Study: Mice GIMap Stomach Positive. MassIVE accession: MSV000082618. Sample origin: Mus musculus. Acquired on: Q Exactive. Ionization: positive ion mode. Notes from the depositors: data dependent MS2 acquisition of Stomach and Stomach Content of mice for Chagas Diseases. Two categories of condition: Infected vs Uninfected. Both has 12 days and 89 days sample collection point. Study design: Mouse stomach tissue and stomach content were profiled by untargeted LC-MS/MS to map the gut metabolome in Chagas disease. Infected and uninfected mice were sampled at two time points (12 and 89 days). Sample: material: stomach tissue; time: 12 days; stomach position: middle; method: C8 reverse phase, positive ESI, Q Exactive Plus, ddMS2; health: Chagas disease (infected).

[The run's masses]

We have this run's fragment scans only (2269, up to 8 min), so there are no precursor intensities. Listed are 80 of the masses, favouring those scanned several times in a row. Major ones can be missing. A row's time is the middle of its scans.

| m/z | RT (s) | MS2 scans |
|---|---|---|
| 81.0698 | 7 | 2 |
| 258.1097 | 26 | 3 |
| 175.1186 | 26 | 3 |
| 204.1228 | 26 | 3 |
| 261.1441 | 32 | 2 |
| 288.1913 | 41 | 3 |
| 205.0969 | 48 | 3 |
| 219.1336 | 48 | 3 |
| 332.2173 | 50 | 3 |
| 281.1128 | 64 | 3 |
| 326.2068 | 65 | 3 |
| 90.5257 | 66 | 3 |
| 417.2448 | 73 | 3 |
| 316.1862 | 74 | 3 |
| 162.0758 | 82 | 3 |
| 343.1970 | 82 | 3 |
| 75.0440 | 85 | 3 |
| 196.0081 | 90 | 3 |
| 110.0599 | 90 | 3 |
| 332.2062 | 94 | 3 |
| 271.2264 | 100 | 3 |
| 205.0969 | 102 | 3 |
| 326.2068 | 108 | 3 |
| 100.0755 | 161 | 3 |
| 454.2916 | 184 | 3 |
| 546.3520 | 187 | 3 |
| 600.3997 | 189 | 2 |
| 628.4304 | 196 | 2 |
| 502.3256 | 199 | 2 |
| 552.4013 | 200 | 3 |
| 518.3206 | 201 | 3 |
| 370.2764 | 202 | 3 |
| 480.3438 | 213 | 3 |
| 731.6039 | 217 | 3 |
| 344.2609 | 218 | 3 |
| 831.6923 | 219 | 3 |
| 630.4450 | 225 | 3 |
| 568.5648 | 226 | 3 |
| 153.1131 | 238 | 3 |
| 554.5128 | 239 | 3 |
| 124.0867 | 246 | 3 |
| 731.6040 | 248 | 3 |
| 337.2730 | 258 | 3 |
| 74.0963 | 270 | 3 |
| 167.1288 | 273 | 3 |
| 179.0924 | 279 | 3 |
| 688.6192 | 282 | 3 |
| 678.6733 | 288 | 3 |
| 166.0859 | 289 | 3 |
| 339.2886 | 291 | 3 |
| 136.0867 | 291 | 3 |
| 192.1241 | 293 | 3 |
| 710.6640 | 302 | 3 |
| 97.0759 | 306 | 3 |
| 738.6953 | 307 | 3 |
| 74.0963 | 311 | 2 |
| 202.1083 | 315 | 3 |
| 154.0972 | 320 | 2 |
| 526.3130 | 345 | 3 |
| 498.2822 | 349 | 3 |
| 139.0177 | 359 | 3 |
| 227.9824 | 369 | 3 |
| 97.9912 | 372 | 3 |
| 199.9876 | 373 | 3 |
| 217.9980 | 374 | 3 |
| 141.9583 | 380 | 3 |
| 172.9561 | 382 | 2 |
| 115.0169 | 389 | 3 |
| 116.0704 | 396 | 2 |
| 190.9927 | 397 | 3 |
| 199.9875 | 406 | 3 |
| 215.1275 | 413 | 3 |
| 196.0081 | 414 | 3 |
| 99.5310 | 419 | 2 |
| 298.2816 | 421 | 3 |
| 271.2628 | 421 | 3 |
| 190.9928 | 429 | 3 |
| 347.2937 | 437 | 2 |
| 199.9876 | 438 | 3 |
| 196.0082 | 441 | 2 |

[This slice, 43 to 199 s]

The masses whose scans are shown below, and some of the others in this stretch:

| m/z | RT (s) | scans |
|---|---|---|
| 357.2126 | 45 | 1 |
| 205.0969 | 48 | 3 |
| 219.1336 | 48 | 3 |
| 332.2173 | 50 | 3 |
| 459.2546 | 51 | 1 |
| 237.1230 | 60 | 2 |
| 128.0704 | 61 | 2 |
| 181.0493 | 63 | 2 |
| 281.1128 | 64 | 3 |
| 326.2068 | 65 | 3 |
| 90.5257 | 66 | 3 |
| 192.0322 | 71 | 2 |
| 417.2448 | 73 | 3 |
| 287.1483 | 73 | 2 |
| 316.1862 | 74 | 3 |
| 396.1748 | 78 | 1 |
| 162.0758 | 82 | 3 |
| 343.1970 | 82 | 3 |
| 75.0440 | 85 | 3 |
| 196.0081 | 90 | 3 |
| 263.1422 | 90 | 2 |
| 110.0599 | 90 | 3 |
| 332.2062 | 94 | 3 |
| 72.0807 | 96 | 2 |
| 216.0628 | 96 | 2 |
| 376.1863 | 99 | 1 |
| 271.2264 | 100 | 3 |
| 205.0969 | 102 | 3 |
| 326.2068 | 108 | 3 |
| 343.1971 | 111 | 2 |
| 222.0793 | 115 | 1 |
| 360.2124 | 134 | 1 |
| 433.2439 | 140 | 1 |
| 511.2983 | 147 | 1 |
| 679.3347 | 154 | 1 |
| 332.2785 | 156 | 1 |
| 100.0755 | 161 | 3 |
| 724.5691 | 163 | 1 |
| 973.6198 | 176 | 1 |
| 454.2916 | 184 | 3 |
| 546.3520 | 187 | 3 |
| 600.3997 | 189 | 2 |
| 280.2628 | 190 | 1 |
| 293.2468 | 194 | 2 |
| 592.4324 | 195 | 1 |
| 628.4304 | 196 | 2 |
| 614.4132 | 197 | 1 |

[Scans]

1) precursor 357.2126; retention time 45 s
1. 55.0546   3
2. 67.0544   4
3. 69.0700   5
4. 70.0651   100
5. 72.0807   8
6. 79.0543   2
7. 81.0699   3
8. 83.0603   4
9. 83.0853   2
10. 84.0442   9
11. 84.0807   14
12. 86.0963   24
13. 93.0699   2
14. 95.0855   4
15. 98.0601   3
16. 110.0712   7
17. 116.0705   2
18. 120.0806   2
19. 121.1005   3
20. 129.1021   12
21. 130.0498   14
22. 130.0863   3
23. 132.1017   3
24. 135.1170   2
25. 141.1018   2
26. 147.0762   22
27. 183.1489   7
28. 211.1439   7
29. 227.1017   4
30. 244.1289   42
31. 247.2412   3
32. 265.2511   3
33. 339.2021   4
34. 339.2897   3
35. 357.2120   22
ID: Likely formula C16H28N4O5 ([M+H]+, ion C16H29N4O5+). Estimated probability 0.97.
Peak formulas, by exact mass: 69.0700 = C5H9+; 70.0651 = C4H8N+; 72.0807 = C4H10N+; 83.0603 = C4H7N2+; 84.0442 = C4H6NO+; 84.0807 = C5H10N+; 86.0963 = C5H12N+; 110.0712 = C5H8N3+; 129.1021 = C6H13N2O+; 130.0498 = C5H8NO3+; 147.0762 = C5H11N2O3+; 183.1489 = C10H19N2O+; 211.1439 = C11H19N2O2+; 244.1289 = C10H18N3O4+; 357.2120 = C16H29N4O5+ (precursor)
Candidates for C16H28N4O5 [M+H]+, with the chance of each: Leu-Pro-Gln, CC(C)CC(N)C(=O)N1CCCC1C(=O)NC(CCC(N)=O)C(=O)O (24%); Ile-Pro-Gln, CCC(C)C(N)C(=O)N1CCCC1C(=O)NC(CCC(N)=O)C(=O)O (15%); other (61%)

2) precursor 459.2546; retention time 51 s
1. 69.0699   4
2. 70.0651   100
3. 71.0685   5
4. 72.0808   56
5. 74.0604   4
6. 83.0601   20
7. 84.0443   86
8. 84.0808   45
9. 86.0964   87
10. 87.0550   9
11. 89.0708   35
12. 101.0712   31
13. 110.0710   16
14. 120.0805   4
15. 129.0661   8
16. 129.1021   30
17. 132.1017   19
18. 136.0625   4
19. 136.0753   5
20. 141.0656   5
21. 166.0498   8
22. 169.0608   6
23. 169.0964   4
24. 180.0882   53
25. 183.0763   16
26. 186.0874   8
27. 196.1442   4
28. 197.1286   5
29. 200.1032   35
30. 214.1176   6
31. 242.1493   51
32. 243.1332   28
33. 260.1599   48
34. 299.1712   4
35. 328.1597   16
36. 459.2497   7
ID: Likely formula C19H34N6O7 ([M+H]+, ion C19H35N6O7+). Estimated probability 0.87.
Peak formulas, by exact mass: 69.0699 = C5H9+; 70.0651 = C4H8N+; 72.0808 = C4H10N+; 83.0601 = C4H7N2+; 84.0443 = C4H6NO+; 84.0808 = C5H10N+; 86.0964 = C5H12N+; 87.0550 = C3H7N2O+; 89.0708 = C3H9N2O+; 101.0712 = C4H9N2O+; 110.0710 = C5H8N3+; 120.0805 = C8H10N+; 129.0661 = C5H9N2O2+; 129.1021 = C6H13N2O+; 132.1017 = C6H14NO2+; 136.0753 = C8H10NO+; 141.0656 = C6H9N2O2+; 166.0498 = C8H8NO3+; 169.0608 = C7H9N2O3+; 169.0964 = C8H13N2O2+; 180.0882 = C7H10N5O+; 183.0763 = C8H11N2O3+; 186.0874 = C7H12N3O3+; 196.1442 = C10H18N3O+; 197.1286 = C10H17N2O2+; 200.1032 = C8H14N3O3+; 214.1176 = C9H16N3O3+; 242.1493 = C11H20N3O3+; 243.1332 = C11H19N2O4+; 260.1599 = C11H22N3O4+; 299.1712 = C13H23N4O4+

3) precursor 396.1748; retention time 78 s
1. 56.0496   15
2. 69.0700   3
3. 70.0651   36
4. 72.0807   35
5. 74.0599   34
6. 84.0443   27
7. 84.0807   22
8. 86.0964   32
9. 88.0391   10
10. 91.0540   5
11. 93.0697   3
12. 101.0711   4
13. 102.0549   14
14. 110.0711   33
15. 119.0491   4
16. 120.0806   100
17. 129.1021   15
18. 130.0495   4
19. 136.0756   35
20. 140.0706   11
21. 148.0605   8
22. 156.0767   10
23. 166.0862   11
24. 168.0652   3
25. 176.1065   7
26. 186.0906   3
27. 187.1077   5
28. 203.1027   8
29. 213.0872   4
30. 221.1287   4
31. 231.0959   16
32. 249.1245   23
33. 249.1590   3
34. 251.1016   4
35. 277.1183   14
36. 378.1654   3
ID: Tentatively Val-Asp-Tyr, CC(C)C(N)C(=O)NC(CC(=O)O)C(=O)NC(Cc1ccc(O)cc1)C(=O)O or a related isomer (C18H25N3O7, [M+H]+). Estimated probability 0.52.
Peak formulas, by exact mass: 56.0496 = C3H6N+; 70.0651 = C4H8N+; 72.0807 = C4H10N+; 74.0599 = C3H8NO+; 84.0443 = C4H6NO+; 84.0807 = C5H10N+; 86.0964 = C5H12N+; 88.0391 = C3H6NO2+; 91.0540 = C7H7+; 101.0711 = C4H9N2O+; 102.0549 = C4H8NO2+; 110.0711 = C5H8N3+; 120.0806 = C8H10N+; 129.1021 = C6H13N2O+; 136.0756 = C8H10NO+; 140.0706 = C7H10NO2+; 148.0605 = C5H10NO4+; 156.0767 = C6H10N3O2+; 166.0862 = C9H12NO2+; 176.1065 = C11H14NO+; 187.1077 = C8H15N2O3+; 203.1027 = C8H15N2O4+; 213.0872 = C9H13N2O4+; 221.1287 = C12H17N2O2+; 277.1183 = C14H17N2O4+
Candidates for C18H25N3O7 [M+H]+, with the chance of each: Val-Asp-Tyr, CC(C)C(N)C(=O)NC(CC(=O)O)C(=O)NC(Cc1ccc(O)cc1)C(=O)O (28%); other (72%)

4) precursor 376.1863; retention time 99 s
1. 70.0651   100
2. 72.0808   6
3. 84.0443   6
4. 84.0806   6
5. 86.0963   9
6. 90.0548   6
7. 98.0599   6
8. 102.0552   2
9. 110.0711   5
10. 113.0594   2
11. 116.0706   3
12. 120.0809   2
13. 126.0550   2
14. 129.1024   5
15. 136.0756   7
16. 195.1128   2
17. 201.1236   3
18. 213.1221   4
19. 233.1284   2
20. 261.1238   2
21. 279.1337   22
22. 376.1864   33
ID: Tentatively Pro-Pro-Tyr, O=C(O)C(Cc1ccc(O)cc1)NC(=O)C1CCCN1C(=O)C1CCCN1 or a related isomer (C19H25N3O5, [M+H]+). Estimated probability 0.69. Likely class: Polypeptides.
Peak formulas, by exact mass: 70.0651 = C4H8N+; 72.0808 = C4H10N+; 84.0443 = C4H6NO+; 84.0806 = C5H10N+; 86.0963 = C5H12N+; 90.0548 = C3H8NO2+; 98.0599 = C5H8NO+; 110.0711 = C5H8N3+; 129.1024 = C6H13N2O+; 136.0756 = C8H10NO+; 279.1337 = C14H19N2O4+; 376.1864 = C19H26N3O5+ (precursor)

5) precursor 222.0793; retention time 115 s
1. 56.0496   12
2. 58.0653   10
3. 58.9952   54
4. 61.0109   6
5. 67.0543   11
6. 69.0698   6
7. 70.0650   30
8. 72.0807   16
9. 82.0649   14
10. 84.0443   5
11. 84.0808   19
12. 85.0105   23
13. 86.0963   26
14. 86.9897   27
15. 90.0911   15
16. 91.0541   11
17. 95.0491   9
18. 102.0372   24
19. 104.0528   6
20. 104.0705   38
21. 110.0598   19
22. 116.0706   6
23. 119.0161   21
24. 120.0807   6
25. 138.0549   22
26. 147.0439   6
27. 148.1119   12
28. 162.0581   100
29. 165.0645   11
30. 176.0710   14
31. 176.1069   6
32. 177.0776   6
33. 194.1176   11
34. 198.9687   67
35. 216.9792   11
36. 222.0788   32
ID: Ion formula probably C8H16NO4S+. Estimated probability 0.54.
Peak formulas, by exact mass: 56.0496 = C3H6N+; 58.0653 = C3H8N+; 58.9952 = C2H3S+; 61.0109 = C2H5S+; 67.0543 = C5H7+; 69.0698 = C5H9+; 70.0650 = C4H8N+; 72.0807 = C4H10N+; 82.0649 = C5H8N+; 84.0443 = C4H6NO+; 84.0808 = C5H10N+; 85.0105 = C4H5S+; 86.0963 = C5H12N+; 86.9897 = C3H3OS+; 90.0911 = C4H12NO+; 91.0541 = C7H7+; 95.0491 = C6H7O+; 102.0372 = C4H8NS+; 104.0528 = C4H10NS+; 104.0705 = C4H10NO2+; 110.0598 = C6H8NO+; 116.0706 = C5H10NO2+; 119.0161 = C4H7O2S+; 120.0807 = C8H10N+; 138.0549 = C7H8NO2+; 162.0581 = C6H12NO2S+; 222.0788 = C8H16NO4S+ (precursor)

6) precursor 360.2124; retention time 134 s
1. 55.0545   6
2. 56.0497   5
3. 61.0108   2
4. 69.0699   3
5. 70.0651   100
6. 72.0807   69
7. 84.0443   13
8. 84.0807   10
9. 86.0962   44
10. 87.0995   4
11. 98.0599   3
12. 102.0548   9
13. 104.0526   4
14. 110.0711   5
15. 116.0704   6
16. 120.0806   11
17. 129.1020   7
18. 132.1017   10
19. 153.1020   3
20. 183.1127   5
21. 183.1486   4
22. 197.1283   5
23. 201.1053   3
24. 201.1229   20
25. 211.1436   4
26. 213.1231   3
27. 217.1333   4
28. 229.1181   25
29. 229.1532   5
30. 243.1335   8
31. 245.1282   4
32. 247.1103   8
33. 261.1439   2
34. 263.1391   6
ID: Likely formula C16H29N3O6 ([M+H]+, ion C16H30N3O6+). Estimated probability 0.96.
Peak formulas, by exact mass: 55.0545 = C4H7+; 56.0497 = C3H6N+; 70.0651 = C4H8N+; 72.0807 = C4H10N+; 84.0443 = C4H6NO+; 84.0807 = C5H10N+; 86.0962 = C5H12N+; 102.0548 = C4H8NO2+; 110.0711 = C5H8N3+; 116.0704 = C5H10NO2+; 120.0806 = C8H10N+; 129.1020 = C6H13N2O+; 132.1017 = C6H14NO2+; 183.1127 = C9H15N2O2+; 183.1486 = C10H19N2O+; 197.1283 = C10H17N2O2+; 201.1229 = C9H17N2O3+; 217.1333 = C13H17N2O+; 229.1181 = C10H17N2O4+; 243.1335 = C11H19N2O4+; 245.1282 = C14H17N2O2+; 263.1391 = C14H19N2O3+
Candidates for C16H29N3O6 [M+H]+, with the chance of each: Val-Glu-Ile, CCC(C)C(NC(=O)C(CCC(=O)O)NC(=O)C(N)C(C)C)C(=O)O (7%); Glu-Val-Ile, CCC(C)C(NC(=O)C(NC(=O)C(N)CCC(=O)O)C(C)C)C(=O)O (3%); other (90%)

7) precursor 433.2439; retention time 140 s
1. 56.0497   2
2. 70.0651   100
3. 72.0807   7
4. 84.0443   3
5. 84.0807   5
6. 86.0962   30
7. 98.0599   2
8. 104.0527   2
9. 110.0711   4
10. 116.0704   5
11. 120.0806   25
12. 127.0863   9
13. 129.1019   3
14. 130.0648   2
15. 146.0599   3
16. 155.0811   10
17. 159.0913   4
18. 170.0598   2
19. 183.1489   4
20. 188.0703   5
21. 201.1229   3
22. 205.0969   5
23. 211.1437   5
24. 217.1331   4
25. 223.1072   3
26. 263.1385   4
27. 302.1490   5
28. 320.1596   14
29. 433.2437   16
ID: Ion formula probably C22H33N4O5+. Estimated probability 0.56.
Peak formulas, by exact mass: 70.0651 = C4H8N+; 72.0807 = C4H10N+; 84.0807 = C5H10N+; 86.0962 = C5H12N+; 110.0711 = C5H8N3+; 116.0704 = C5H10NO2+; 120.0806 = C8H10N+; 127.0863 = C6H11N2O+; 155.0811 = C7H11N2O2+; 159.0913 = C10H11N2+; 183.1489 = C10H19N2O+; 188.0703 = C11H10NO2+; 205.0969 = C11H13N2O2+; 211.1437 = C11H19N2O2+; 217.1331 = C13H17N2O+; 302.1490 = C16H20N3O3+; 320.1596 = C16H22N3O4+; 433.2437 = C22H33N4O5+ (precursor)

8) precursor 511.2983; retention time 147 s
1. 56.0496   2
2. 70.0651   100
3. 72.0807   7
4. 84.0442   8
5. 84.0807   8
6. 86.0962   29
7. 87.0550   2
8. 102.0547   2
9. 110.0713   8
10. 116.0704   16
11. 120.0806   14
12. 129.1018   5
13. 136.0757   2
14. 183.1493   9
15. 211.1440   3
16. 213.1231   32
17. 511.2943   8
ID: Small ions: 129.1018 C6H13N2O+, 120.0806 C8H10N+, 116.0704 C5H10NO2+, 110.0713 C5H8N3+, 86.0962 C5H12N+, 84.0807 C5H10N+, 84.0442 C4H6NO+, 72.0807 C4H10N+, 70.0651 C4H8N+. Candidate ion formulas, none certain: C30H43N2O3S+, score 0.18.

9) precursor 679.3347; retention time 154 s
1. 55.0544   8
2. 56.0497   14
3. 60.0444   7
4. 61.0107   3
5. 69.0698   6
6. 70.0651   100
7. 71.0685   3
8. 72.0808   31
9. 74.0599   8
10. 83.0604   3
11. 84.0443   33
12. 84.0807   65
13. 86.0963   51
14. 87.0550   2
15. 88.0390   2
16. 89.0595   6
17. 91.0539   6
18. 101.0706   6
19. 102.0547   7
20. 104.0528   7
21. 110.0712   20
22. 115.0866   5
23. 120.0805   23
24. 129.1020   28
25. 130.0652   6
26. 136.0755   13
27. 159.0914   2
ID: Small ions: 136.0755 C8H10NO+, 130.0652 C9H8N+, 129.1020 C6H13N2O+, 120.0805 C8H10N+, 110.0712 C5H8N3+, 102.0547 C4H8NO2+, 101.0706 C4H9N2O+, 91.0539 C7H7+, 89.0595 C4H9O2+, 86.0963 C5H12N+, 84.0807 C5H10N+, 84.0443 C4H6NO+, 74.0599 C3H8NO+, 72.0808 C4H10N+, 70.0651 C4H8N+, 69.0698 C5H9+, 60.0444 C2H6NO+, 56.0497 C3H6N+, 55.0544 C4H7+.

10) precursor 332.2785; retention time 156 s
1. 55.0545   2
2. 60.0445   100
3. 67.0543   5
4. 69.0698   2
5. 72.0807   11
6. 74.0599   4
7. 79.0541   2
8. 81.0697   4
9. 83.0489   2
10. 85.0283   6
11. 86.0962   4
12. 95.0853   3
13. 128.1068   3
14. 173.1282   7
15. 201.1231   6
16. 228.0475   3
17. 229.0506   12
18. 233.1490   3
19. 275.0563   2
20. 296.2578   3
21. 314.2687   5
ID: Likely formula C18H37NO4 ([M+H]+, ion C18H38NO4+). Estimated probability 0.87.
Peak formulas, by exact mass: 60.0445 = C2H6NO+; 67.0543 = C5H7+; 72.0807 = C4H10N+; 74.0599 = C3H8NO+; 81.0697 = C6H9+; 85.0283 = C4H5O2+; 86.0962 = C5H12N+; 314.2687 = C18H36NO3+

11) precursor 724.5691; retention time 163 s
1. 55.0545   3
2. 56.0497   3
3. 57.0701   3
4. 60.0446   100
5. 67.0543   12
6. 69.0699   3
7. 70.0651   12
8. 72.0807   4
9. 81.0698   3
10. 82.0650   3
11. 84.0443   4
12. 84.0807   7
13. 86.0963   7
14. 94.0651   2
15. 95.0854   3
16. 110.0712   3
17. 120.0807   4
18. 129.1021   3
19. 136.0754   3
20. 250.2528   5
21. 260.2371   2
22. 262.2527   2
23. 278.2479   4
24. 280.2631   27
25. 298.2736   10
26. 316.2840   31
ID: Candidate ion formulas, none certain: C42H78NO8+, score 0.51. If right, neutral C42H77NO8, [M+H]+. Under C42H78NO8+: peaks explained: 316.2840 C18H38NO3+, 298.2736 C18H36NO2+, 280.2631 C18H34NO+, 250.2528 C17H32N+, 120.0807 C8H10N+, 86.0963 C5H12N+, 84.0807 C5H10N+, 84.0443 C4H6NO+, 70.0651 C4H8N+, 67.0543 C5H7+, 60.0446 C2H6NO+.

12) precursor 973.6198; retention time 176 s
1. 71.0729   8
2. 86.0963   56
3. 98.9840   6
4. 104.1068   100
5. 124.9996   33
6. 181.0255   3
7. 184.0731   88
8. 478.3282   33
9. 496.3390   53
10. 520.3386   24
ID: Small ions: 104.1068 C5H14NO+, 86.0963 C5H12N+.

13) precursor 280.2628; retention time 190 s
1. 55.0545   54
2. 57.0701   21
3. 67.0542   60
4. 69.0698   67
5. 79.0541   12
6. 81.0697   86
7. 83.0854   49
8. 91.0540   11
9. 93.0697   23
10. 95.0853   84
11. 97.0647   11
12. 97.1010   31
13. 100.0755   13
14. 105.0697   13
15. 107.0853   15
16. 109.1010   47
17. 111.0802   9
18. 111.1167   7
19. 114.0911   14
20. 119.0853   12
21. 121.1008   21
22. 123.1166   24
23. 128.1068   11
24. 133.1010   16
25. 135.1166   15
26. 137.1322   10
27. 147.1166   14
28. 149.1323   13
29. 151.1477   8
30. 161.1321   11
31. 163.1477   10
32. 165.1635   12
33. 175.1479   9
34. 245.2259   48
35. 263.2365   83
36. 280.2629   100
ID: Tentatively the lipid FA 18:2 amide (C18H33NO, [M+H]+). Estimated probability 0.66.
Peak formulas, by exact mass: 55.0545 = C4H7+; 57.0701 = C4H9+; 67.0542 = C5H7+; 69.0698 = C5H9+; 79.0541 = C6H7+; 81.0697 = C6H9+; 83.0854 = C6H11+; 91.0540 = C7H7+; 93.0697 = C7H9+; 95.0853 = C7H11+; 97.0647 = C6H9O+; 97.1010 = C7H13+; 100.0755 = C5H10NO+; 105.0697 = C8H9+; 107.0853 = C8H11+; 109.1010 = C8H13+; 111.0802 = C7H11O+; 111.1167 = C8H15+; 114.0911 = C6H12NO+; 119.0853 = C9H11+; 121.1008 = C9H13+; 123.1166 = C9H15+; 128.1068 = C7H14NO+; 133.1010 = C10H13+; 135.1166 = C10H15+; 137.1322 = C10H17+; 147.1166 = C11H15+; 149.1323 = C11H17+; 151.1477 = C11H19+; 163.1477 = C12H19+; 165.1635 = C12H21+; 245.2259 = C18H29+; 263.2365 = C18H31O+; 280.2629 = C18H34NO+ (precursor)

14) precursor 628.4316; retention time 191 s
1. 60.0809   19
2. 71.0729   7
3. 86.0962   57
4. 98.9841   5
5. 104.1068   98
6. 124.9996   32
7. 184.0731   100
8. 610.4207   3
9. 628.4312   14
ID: Tentatively the lipid LPC 26:4 (C34H62NO7P, [M+H]+). Estimated probability 0.60.
Peak formulas, by exact mass: 60.0809 = C3H10N+; 86.0962 = C5H12N+; 98.9841 = H4O4P+; 104.1068 = C5H14NO+; 124.9996 = C2H6O4P+; 184.0731 = C5H15NO4P+; 628.4312 = C34H63NO7P+ (precursor)

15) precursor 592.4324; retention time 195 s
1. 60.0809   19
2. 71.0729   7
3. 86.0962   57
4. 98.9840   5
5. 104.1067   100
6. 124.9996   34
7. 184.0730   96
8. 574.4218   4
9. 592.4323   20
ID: [M+H]+ of LPC 23:1, C31H62NO7P (rule-based lipid annotation).
Peak formulas, by exact mass: 60.0809 = C3H10N+; 86.0962 = C5H12N+; 98.9840 = H4O4P+; 104.1067 = C5H14NO+; 124.9996 = C2H6O4P+; 184.0730 = C5H15NO4P+; 574.4218 = C31H61NO6P+; 592.4323 = C31H63NO7P+ (precursor)

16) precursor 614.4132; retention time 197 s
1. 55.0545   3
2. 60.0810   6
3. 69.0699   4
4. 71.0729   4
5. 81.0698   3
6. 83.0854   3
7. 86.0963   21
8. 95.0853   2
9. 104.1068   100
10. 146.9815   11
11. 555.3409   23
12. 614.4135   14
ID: Elutes with scan 15, and together they fit one molecule, C31H62NO7P, as [M+H]+ there and [M+Na]+ here. Tentatively the lipid LPC 23:1 (C31H62NO7P, [M+Na]+). Estimated probability 0.52.
Peak formulas, by exact mass: 60.0810 = C3H10N+; 86.0963 = C5H12N+; 104.1068 = C5H14NO+; 146.9815 = C2H5NaO4P+; 555.3409 = C28H53NaO7P+; 614.4135 = C31H62NNaO7P+ (precursor)

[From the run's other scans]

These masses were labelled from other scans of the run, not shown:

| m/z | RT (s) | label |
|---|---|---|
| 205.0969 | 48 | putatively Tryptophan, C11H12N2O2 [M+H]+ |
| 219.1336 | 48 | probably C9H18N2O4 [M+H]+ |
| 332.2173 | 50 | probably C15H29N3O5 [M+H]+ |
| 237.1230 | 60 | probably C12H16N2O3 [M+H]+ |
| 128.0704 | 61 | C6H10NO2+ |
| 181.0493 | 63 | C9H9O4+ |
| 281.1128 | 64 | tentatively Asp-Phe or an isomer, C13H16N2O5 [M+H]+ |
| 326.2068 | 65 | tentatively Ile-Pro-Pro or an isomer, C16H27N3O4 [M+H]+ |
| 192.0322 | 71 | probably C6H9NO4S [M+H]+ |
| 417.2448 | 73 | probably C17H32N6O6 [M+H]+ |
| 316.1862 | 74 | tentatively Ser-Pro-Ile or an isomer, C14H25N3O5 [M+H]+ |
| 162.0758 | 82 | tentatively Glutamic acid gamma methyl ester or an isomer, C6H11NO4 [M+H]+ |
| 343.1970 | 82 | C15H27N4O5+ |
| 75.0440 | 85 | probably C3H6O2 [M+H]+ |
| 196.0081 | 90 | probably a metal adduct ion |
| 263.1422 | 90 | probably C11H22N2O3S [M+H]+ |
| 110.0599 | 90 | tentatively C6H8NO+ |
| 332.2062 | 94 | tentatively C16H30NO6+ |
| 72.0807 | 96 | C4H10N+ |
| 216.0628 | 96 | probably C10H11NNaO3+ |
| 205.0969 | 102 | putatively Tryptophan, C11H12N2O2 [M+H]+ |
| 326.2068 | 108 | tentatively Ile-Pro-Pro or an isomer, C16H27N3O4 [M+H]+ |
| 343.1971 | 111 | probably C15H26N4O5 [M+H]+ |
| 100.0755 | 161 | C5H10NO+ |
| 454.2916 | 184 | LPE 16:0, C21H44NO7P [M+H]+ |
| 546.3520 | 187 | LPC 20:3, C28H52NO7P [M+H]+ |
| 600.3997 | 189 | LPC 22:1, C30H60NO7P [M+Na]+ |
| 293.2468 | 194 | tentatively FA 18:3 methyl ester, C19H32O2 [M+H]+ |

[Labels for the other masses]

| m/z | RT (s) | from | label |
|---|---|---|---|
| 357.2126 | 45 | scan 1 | probably C16H28N4O5 [M+H]+ |
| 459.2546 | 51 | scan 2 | probably C19H34N6O7 [M+H]+ |
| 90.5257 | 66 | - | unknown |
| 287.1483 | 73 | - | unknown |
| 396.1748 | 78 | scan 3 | tentatively Val-Asp-Tyr or an isomer, C18H25N3O7 [M+H]+ |
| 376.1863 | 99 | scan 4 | tentatively Pro-Pro-Tyr or an isomer, C19H25N3O5 [M+H]+ |
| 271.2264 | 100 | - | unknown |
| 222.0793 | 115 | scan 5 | tentatively C8H16NO4S+ |
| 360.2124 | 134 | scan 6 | probably C16H29N3O6 [M+H]+ |
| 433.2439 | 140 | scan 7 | tentatively C22H33N4O5+ |
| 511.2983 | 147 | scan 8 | unknown |
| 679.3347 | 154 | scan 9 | unknown |
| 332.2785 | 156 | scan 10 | probably C18H37NO4 [M+H]+ |
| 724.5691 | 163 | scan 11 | unknown |
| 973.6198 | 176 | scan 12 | unknown |
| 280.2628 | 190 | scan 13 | tentatively FA 18:2 amide, C18H33NO [M+H]+ |
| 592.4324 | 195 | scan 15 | LPC 23:1, C31H62NO7P [M+H]+ |
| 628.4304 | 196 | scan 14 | tentatively LPC 26:4, C34H62NO7P [M+H]+ |
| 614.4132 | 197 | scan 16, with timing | probably [M+Na]+ of the molecule that gives 592.4324 (LPC 23:1) |

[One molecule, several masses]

- At 195 s, 2 masses probably come from one molecule, LPC 23:1 (C31H62NO7P): 592.4324 [M+H]+ and 614.4132 [M+Na]+.